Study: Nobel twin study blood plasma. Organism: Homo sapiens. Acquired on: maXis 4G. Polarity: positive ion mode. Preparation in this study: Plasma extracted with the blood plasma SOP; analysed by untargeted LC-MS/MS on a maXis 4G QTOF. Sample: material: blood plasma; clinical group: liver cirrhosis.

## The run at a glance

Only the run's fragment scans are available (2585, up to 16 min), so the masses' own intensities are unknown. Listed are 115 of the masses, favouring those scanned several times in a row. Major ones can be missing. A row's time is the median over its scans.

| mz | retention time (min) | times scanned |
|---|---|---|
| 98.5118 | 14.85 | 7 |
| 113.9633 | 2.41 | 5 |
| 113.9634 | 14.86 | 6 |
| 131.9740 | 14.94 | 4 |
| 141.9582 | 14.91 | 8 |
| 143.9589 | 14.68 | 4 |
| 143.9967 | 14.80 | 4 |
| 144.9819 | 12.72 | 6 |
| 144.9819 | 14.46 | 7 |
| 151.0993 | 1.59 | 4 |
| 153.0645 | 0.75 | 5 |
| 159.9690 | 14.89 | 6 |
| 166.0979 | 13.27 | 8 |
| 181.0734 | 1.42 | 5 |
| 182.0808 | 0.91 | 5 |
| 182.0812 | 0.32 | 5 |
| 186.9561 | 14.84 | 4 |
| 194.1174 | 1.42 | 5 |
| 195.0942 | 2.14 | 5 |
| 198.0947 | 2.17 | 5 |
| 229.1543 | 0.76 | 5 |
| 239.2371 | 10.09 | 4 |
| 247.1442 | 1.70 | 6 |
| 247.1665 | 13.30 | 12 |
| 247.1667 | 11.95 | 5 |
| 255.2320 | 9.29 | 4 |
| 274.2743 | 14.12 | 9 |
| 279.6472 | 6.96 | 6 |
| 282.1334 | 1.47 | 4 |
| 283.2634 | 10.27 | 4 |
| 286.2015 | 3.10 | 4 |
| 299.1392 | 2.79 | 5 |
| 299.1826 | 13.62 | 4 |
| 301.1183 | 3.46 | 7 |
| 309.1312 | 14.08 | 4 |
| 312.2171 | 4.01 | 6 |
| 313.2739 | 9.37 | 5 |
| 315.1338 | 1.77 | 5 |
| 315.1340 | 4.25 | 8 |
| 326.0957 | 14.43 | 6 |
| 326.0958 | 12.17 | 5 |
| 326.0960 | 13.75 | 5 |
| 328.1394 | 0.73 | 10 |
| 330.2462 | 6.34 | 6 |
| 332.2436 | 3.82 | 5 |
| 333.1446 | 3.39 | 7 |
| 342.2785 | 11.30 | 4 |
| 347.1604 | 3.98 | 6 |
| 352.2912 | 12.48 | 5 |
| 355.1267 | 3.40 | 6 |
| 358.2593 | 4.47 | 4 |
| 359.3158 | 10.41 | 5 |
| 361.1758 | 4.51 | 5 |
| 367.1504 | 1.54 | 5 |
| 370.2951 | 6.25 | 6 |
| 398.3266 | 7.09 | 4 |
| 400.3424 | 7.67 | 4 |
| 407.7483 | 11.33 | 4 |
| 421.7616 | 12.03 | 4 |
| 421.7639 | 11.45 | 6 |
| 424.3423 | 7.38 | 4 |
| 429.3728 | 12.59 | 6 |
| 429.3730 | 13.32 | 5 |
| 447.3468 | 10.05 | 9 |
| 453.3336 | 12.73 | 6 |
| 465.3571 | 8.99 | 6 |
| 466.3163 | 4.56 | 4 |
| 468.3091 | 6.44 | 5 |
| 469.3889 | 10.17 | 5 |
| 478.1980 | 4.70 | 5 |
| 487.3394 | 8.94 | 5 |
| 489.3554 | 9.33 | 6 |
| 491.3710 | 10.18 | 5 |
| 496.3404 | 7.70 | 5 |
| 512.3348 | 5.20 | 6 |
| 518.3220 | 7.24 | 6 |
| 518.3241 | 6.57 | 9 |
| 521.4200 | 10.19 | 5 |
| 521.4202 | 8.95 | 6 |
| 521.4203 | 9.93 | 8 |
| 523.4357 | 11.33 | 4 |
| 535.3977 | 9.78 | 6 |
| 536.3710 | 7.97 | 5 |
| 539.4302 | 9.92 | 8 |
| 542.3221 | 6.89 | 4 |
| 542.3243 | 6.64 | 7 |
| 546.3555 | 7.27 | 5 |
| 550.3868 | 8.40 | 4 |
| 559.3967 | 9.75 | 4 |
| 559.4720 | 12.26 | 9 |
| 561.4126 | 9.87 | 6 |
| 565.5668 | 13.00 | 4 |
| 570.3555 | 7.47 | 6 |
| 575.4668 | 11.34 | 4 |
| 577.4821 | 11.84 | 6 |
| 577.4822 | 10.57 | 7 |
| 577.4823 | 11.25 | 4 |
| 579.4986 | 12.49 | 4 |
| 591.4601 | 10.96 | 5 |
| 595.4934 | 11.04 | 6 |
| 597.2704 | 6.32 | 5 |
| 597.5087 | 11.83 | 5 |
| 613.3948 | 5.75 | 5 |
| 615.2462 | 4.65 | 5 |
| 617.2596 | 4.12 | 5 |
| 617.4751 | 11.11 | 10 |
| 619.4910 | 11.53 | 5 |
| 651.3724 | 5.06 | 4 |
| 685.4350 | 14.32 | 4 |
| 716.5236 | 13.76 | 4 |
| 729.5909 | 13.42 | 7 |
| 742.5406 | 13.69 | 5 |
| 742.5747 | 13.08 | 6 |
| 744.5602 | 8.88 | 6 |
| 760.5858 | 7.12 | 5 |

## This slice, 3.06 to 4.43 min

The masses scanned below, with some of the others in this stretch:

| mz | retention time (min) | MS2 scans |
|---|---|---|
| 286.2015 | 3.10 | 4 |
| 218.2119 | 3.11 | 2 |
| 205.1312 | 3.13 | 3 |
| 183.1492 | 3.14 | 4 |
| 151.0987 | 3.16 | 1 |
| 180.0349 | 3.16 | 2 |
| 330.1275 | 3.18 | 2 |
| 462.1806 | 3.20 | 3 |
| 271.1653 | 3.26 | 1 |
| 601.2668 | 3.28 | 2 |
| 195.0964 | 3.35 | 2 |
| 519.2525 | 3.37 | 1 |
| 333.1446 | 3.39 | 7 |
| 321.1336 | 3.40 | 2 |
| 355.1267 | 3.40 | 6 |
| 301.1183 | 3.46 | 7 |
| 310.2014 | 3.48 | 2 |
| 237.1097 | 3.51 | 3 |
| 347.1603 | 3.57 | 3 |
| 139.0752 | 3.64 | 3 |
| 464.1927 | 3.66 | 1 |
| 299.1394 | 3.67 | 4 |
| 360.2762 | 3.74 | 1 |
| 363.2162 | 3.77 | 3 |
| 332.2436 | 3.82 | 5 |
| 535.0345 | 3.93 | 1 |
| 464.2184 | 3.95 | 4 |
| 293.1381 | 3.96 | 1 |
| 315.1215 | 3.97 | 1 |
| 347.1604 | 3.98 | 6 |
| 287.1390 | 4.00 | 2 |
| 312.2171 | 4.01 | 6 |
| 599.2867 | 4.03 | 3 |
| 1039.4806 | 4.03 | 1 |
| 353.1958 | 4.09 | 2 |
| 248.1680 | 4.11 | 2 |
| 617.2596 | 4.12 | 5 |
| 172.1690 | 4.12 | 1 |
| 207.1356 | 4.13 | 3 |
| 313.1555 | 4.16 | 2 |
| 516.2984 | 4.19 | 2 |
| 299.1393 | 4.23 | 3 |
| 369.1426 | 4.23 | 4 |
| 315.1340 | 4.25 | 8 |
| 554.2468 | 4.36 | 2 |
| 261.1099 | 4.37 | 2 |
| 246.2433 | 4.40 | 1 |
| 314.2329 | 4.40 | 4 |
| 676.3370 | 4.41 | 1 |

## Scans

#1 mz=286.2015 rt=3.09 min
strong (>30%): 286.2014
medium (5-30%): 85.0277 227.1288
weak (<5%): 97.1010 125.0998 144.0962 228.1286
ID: The ion is C15H28NO4+.
Peaks: 286.2014 = C15H28NO4+ (precursor); 97.1010 = C7H13+; 85.0277 = C4H5O2+

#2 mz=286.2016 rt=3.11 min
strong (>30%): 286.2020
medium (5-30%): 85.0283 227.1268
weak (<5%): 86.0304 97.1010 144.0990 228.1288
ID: The ion is C15H28NO4+. Likely class: Fatty Acyls.
Peaks: 286.2020 = C15H28NO4+ (precursor); 227.1268 = C12H19O4+ loss of C3H9N; 85.0283 = C4H5O2+

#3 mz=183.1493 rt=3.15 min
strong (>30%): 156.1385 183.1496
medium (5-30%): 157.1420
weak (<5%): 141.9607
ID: C10H19N2O+; most likely C10H18N2O as [M+H]+. No structure assigned.
Peaks: 183.1496 = C10H19N2O+ (precursor); 156.1385 = C9H18NO+ loss of HCN

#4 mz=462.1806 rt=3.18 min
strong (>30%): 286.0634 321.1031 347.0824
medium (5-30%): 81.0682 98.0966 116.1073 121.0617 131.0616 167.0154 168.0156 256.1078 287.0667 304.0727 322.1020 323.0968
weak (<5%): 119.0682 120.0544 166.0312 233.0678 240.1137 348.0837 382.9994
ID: C21H28N5O5S+; most likely C21H27N5O5S as [M+H]+. No structure assigned. Likely class: Benzene and substituted derivatives.
Peaks: 321.1031 = C16H19NO4S+•; 286.0634 = C14H12N3O2S+; 167.0154 = C8H7O2S+; 166.0312 = C8H8NOS+; 116.1073 = C6H14NO+; 98.0966 = C6H12N+
Structure candidates for C21H27N5O5S [M+H]+, most likely first: 4-trans-Hydroxyglipizide, Cc1cnc(C(=O)NCCc2ccc(S(=O)(=O)NC(=O)NC3CCC(O)CC3)cc2)cn1 (0.48); 3-cis-Hydroxyglipizide, Cc1cnc(C(=O)NCCc2ccc(S(=O)(=O)NC(=O)NC3CCCC(O)C3)cc2)cn1 (0.16); not listed (0.36)

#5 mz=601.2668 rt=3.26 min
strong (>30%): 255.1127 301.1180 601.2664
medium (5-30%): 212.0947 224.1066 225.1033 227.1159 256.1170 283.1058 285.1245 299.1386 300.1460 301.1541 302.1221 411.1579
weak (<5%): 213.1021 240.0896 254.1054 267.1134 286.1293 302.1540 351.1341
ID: C33H37N4O7+; most likely C33H36N4O7 as [M+H]+. No structure assigned. Likely class: Tetrapyrroles and derivatives.
Peaks: 601.2664 = C33H37N4O7+ (precursor); 411.1579 = C27H23O4+; 351.1341 = C20H19N2O4+; 302.1540 = C21H20NO+; 301.1541 = C17H21N2O3+; 301.1180 = C16H17N2O4+; 300.1460 = C17H20N2O3+•; 299.1386 = C17H19N2O3+; 267.1134 = C16H15N2O2+; 255.1127 = C15H15N2O2+; 227.1159 = C11H17NO4+•; 224.1066 = C15H14NO+; 213.1021 = C13H13N2O+; 212.0947 = C13H12N2O+•

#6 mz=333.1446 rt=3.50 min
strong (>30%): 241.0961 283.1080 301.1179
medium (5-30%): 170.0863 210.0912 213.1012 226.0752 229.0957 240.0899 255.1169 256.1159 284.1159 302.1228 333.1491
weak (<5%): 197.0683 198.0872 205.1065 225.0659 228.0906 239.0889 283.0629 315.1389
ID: C17H21N2O5+; most likely C17H20N2O5 as [M+H]+. No structure assigned.
Peaks: 301.1179 = C16H17N2O4+ loss of CH4O; 284.1159 = C16H16N2O3+•; 283.1080 = C16H15N2O3+; 241.0961 = C14H13N2O2+ loss of C3H8O3; 213.1012 = C13H13N2O+; 210.0912 = C14H12NO+; 205.1065 = C9H17O5+

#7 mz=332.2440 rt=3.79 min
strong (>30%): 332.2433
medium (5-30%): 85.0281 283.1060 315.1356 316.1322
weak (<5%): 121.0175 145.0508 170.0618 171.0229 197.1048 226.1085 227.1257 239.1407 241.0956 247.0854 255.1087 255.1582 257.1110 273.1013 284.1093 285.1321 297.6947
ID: Level 3: CAR 10:0;O | C17H33NO5 | [M+H]+. The places of the oxygens and of any double bond are not determined.
Peaks: 332.2433 = C17H34NO5+ (precursor); 255.1582 = C14H23O4+; 85.0281 = C4H5O2+

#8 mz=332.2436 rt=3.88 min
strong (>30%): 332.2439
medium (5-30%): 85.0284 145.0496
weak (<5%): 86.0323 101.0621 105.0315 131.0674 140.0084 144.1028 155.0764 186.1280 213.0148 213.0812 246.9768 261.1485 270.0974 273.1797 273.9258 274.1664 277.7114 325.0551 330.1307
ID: [M+H]+ of CAR 10:0;O, C17H33NO5 (rule-based lipid annotation). The places of the oxygens and of any double bond are not determined.
Peaks: 332.2439 = C17H34NO5+ (precursor); 145.0496 = C6H9O4+; 85.0284 = C4H5O2+

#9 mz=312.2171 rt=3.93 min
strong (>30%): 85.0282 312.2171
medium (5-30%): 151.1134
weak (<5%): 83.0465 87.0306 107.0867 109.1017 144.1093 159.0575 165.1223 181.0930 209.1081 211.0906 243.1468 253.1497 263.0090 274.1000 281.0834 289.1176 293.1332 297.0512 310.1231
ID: The ion is C17H30NO4+. Likely class: Fatty Acyls.
Peaks: 312.2171 = C17H30NO4+ (precursor); 109.1017 = C8H13+; 85.0282 = C4H5O2+

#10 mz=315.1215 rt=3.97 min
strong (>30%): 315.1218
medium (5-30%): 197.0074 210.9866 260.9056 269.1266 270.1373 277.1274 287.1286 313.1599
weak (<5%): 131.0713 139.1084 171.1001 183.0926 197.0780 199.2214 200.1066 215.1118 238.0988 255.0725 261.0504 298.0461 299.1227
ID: Tentative composition C16H20NaO5+. This ion alone may not settle the call.

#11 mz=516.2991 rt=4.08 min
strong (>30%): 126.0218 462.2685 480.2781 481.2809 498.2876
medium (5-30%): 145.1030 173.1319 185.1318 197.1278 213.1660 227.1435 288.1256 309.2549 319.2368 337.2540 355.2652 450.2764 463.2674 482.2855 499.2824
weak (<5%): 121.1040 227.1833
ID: taurohyocholic acid, CC(CCC(=O)NCCS(=O)(=O)O)C1CCC2C3C(O)C(O)C4CC(O)CCC4(C)C3CCC12C or a close isomer (C26H45NO7S, [M+H]+).
Peaks: 498.2876 = C26H44NO6S+ loss of H2O; 480.2781 = C26H42NO5S+ loss of 2 H2O; 355.2652 = C21H39O2S+; 288.1256 = C13H22NO4S+; 227.1833 = C14H27S+; 227.1435 = C16H19O+; 213.1660 = C13H25S+; 185.1318 = C14H17+; 173.1319 = C13H17+; 126.0218 = C2H8NO3S+
Structure candidates for C26H45NO7S [M+H]+, most likely first: taurohyocholic acid, CC(CCC(=O)NCCS(=O)(=O)O)C1CCC2C3C(O)C(O)C4CC(O)CCC4(C)C3CCC12C (0.27); CC(CCC(=O)NCCS(=O)(=O)O)C1CCC2C3CC(O)C4CC(O)CCC4(C)C3CC(O)C12C (0.07); CC(CCC(=O)NCCS(=O)(=O)O)C1CCC2C3(O)CCC4CC(O)CCC4(C)C3CC(O)C12C (0.05); not listed (0.61)

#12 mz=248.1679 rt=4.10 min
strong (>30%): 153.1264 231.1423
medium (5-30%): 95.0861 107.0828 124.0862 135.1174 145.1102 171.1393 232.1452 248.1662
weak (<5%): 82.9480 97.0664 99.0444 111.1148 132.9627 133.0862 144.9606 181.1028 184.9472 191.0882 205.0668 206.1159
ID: Tentative composition C12H26NO2S+. A better scan would help confirm this.

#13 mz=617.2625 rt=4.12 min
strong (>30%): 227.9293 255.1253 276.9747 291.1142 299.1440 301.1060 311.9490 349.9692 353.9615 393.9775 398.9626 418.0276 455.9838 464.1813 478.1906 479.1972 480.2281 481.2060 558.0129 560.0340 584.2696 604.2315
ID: Tentative composition C33H37N4O8+. A better scan would help confirm this. Much of the strong signal is not assigned to this ion.

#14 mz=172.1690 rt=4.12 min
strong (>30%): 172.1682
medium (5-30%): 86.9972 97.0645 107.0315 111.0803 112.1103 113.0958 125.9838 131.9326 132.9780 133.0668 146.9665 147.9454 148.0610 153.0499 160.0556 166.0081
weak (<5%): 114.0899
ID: Mass differences fit C3H9N to 113.0958. Small ions: 113.0958 C7H13O+. No formula scored well. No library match.

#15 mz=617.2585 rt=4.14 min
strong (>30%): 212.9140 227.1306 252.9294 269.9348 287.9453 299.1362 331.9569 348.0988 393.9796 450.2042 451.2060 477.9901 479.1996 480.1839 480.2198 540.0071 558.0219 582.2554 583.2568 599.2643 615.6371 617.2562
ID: Tentative composition C33H37N4O8+. A better scan would help confirm this.

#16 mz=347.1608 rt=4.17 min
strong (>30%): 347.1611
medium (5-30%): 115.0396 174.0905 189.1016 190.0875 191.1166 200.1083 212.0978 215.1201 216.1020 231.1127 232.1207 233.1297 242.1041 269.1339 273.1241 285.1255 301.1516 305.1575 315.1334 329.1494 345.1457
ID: The ion is C18H23N2O5+. A better scan would help confirm this.

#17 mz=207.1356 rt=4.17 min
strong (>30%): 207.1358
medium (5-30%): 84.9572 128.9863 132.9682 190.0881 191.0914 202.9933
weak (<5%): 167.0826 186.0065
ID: Tentative composition C11H20NaO2+. This ion alone may not settle the call.

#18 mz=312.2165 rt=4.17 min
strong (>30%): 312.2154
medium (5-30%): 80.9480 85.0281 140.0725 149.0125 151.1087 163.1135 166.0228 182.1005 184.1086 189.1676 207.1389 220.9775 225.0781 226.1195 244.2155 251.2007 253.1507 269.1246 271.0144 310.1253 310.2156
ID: The ion is C17H30NO4+. A better scan would help confirm this.

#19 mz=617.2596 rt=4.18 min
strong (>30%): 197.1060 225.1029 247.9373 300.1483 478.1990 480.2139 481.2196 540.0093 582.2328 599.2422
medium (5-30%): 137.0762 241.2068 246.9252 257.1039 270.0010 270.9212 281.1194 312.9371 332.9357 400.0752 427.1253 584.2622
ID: Tentative composition C33H37N4O8+. A better scan would help confirm this.

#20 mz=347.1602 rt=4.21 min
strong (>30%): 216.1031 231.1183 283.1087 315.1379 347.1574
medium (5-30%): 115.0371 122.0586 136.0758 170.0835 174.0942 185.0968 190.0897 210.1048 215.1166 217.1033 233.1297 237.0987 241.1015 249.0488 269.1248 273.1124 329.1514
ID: Mass differences fit C5H8O4 to 215.1166. Small ions: 136.0758 C8H10NO+. Commonly read as 136.0758 (tyrosine immonium), though other structures fit. No formula scored well. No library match.

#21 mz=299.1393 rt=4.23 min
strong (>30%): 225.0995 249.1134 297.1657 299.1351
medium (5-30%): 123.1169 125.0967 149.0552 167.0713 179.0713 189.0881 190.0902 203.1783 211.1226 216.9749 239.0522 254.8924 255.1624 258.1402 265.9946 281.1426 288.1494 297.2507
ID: Small ions: 123.1169 C9H15+. No formula scored well. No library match.

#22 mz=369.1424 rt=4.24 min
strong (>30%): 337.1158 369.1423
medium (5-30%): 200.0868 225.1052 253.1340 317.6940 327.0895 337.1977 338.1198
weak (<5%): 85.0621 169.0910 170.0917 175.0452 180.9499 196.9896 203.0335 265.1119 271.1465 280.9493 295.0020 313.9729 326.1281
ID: C18H22N2NaO5+; most likely C18H22N2O5 as [M+Na]+. No structure assigned. This ion alone may not settle the call.
Peaks: 369.1423 = C18H22N2NaO5+ (precursor); 337.1158 = C17H18N2NaO4+ loss of CH4O; 253.1340 = C16H17N2O+; 203.0335 = C11H7O4+

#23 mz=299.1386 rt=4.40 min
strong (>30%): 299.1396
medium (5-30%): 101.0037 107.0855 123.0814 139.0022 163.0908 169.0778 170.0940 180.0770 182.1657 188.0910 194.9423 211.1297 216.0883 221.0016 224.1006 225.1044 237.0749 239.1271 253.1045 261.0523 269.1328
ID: Tentative composition C17H19N2O3+. A better scan would help confirm this. Much of the strong signal is not assigned to this ion.

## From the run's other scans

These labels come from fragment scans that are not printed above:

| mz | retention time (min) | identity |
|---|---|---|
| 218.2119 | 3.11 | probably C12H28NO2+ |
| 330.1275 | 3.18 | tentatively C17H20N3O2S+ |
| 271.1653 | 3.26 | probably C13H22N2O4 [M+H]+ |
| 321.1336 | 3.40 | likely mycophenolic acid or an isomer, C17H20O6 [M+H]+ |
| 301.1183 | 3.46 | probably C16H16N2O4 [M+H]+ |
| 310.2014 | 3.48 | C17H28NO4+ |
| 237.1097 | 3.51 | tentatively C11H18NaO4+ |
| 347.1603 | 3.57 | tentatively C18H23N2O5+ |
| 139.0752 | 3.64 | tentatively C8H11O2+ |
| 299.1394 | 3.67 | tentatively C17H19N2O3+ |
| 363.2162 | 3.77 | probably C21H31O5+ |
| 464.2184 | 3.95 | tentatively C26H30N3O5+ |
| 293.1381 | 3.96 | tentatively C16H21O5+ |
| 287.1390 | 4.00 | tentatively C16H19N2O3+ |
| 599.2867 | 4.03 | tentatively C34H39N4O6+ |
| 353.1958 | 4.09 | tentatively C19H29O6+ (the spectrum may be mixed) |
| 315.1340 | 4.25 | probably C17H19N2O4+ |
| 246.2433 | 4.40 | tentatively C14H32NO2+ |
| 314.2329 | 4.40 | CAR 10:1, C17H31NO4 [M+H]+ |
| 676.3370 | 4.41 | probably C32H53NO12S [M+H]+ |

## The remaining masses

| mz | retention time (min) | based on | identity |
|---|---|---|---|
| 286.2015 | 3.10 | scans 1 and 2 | C15H28NO4+ |
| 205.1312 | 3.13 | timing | probably [M+Na]+ of the molecule that gives 183.1492 (C10H18N2O) |
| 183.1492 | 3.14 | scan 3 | probably C10H18N2O [M+H]+ |
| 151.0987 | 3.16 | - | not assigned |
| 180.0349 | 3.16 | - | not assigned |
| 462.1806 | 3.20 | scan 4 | probably C21H27N5O5S [M+H]+ |
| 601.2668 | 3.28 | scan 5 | probably C33H36N4O7 [M+H]+ |
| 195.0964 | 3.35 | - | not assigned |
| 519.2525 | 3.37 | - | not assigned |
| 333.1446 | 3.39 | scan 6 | probably C17H20N2O5 [M+H]+ |
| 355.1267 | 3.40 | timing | probably [M+Na]+ of the molecule that gives 333.1446 (C17H20N2O5) |
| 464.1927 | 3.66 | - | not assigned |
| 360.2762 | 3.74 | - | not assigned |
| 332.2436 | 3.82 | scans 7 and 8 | CAR 10:0;O, C17H33NO5 [M+H]+ |
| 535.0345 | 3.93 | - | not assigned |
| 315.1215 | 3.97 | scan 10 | tentatively C16H20NaO5+ |
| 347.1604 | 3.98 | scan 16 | probably C18H23N2O5+ |
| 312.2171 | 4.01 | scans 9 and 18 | C17H30NO4+ |
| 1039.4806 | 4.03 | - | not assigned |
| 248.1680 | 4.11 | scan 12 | tentatively C12H26NO2S+ |
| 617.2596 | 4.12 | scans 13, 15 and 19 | tentatively C33H37N4O8+ (the spectrum may be mixed) |
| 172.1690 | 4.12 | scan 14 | not assigned |
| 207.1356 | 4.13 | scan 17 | tentatively C11H20NaO2+ |
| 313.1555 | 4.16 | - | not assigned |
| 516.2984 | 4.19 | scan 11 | taurohyocholic acid or an isomer, C26H45NO7S [M+H]+ |
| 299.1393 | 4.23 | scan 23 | tentatively C17H19N2O3+ (the spectrum may be mixed) |
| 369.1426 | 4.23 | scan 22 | probably C18H22N2O5 [M+Na]+ |
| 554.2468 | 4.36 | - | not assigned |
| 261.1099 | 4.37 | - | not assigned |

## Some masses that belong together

- At 3.14 min, 2 masses probably come from one molecule, C10H18N2O: 183.1492 [M+H]+ and 205.1312 [M+Na]+.
- At 3.39 min, 2 masses probably come from one molecule, C17H20N2O5: 333.1446 [M+H]+ and 355.1267 [M+Na]+.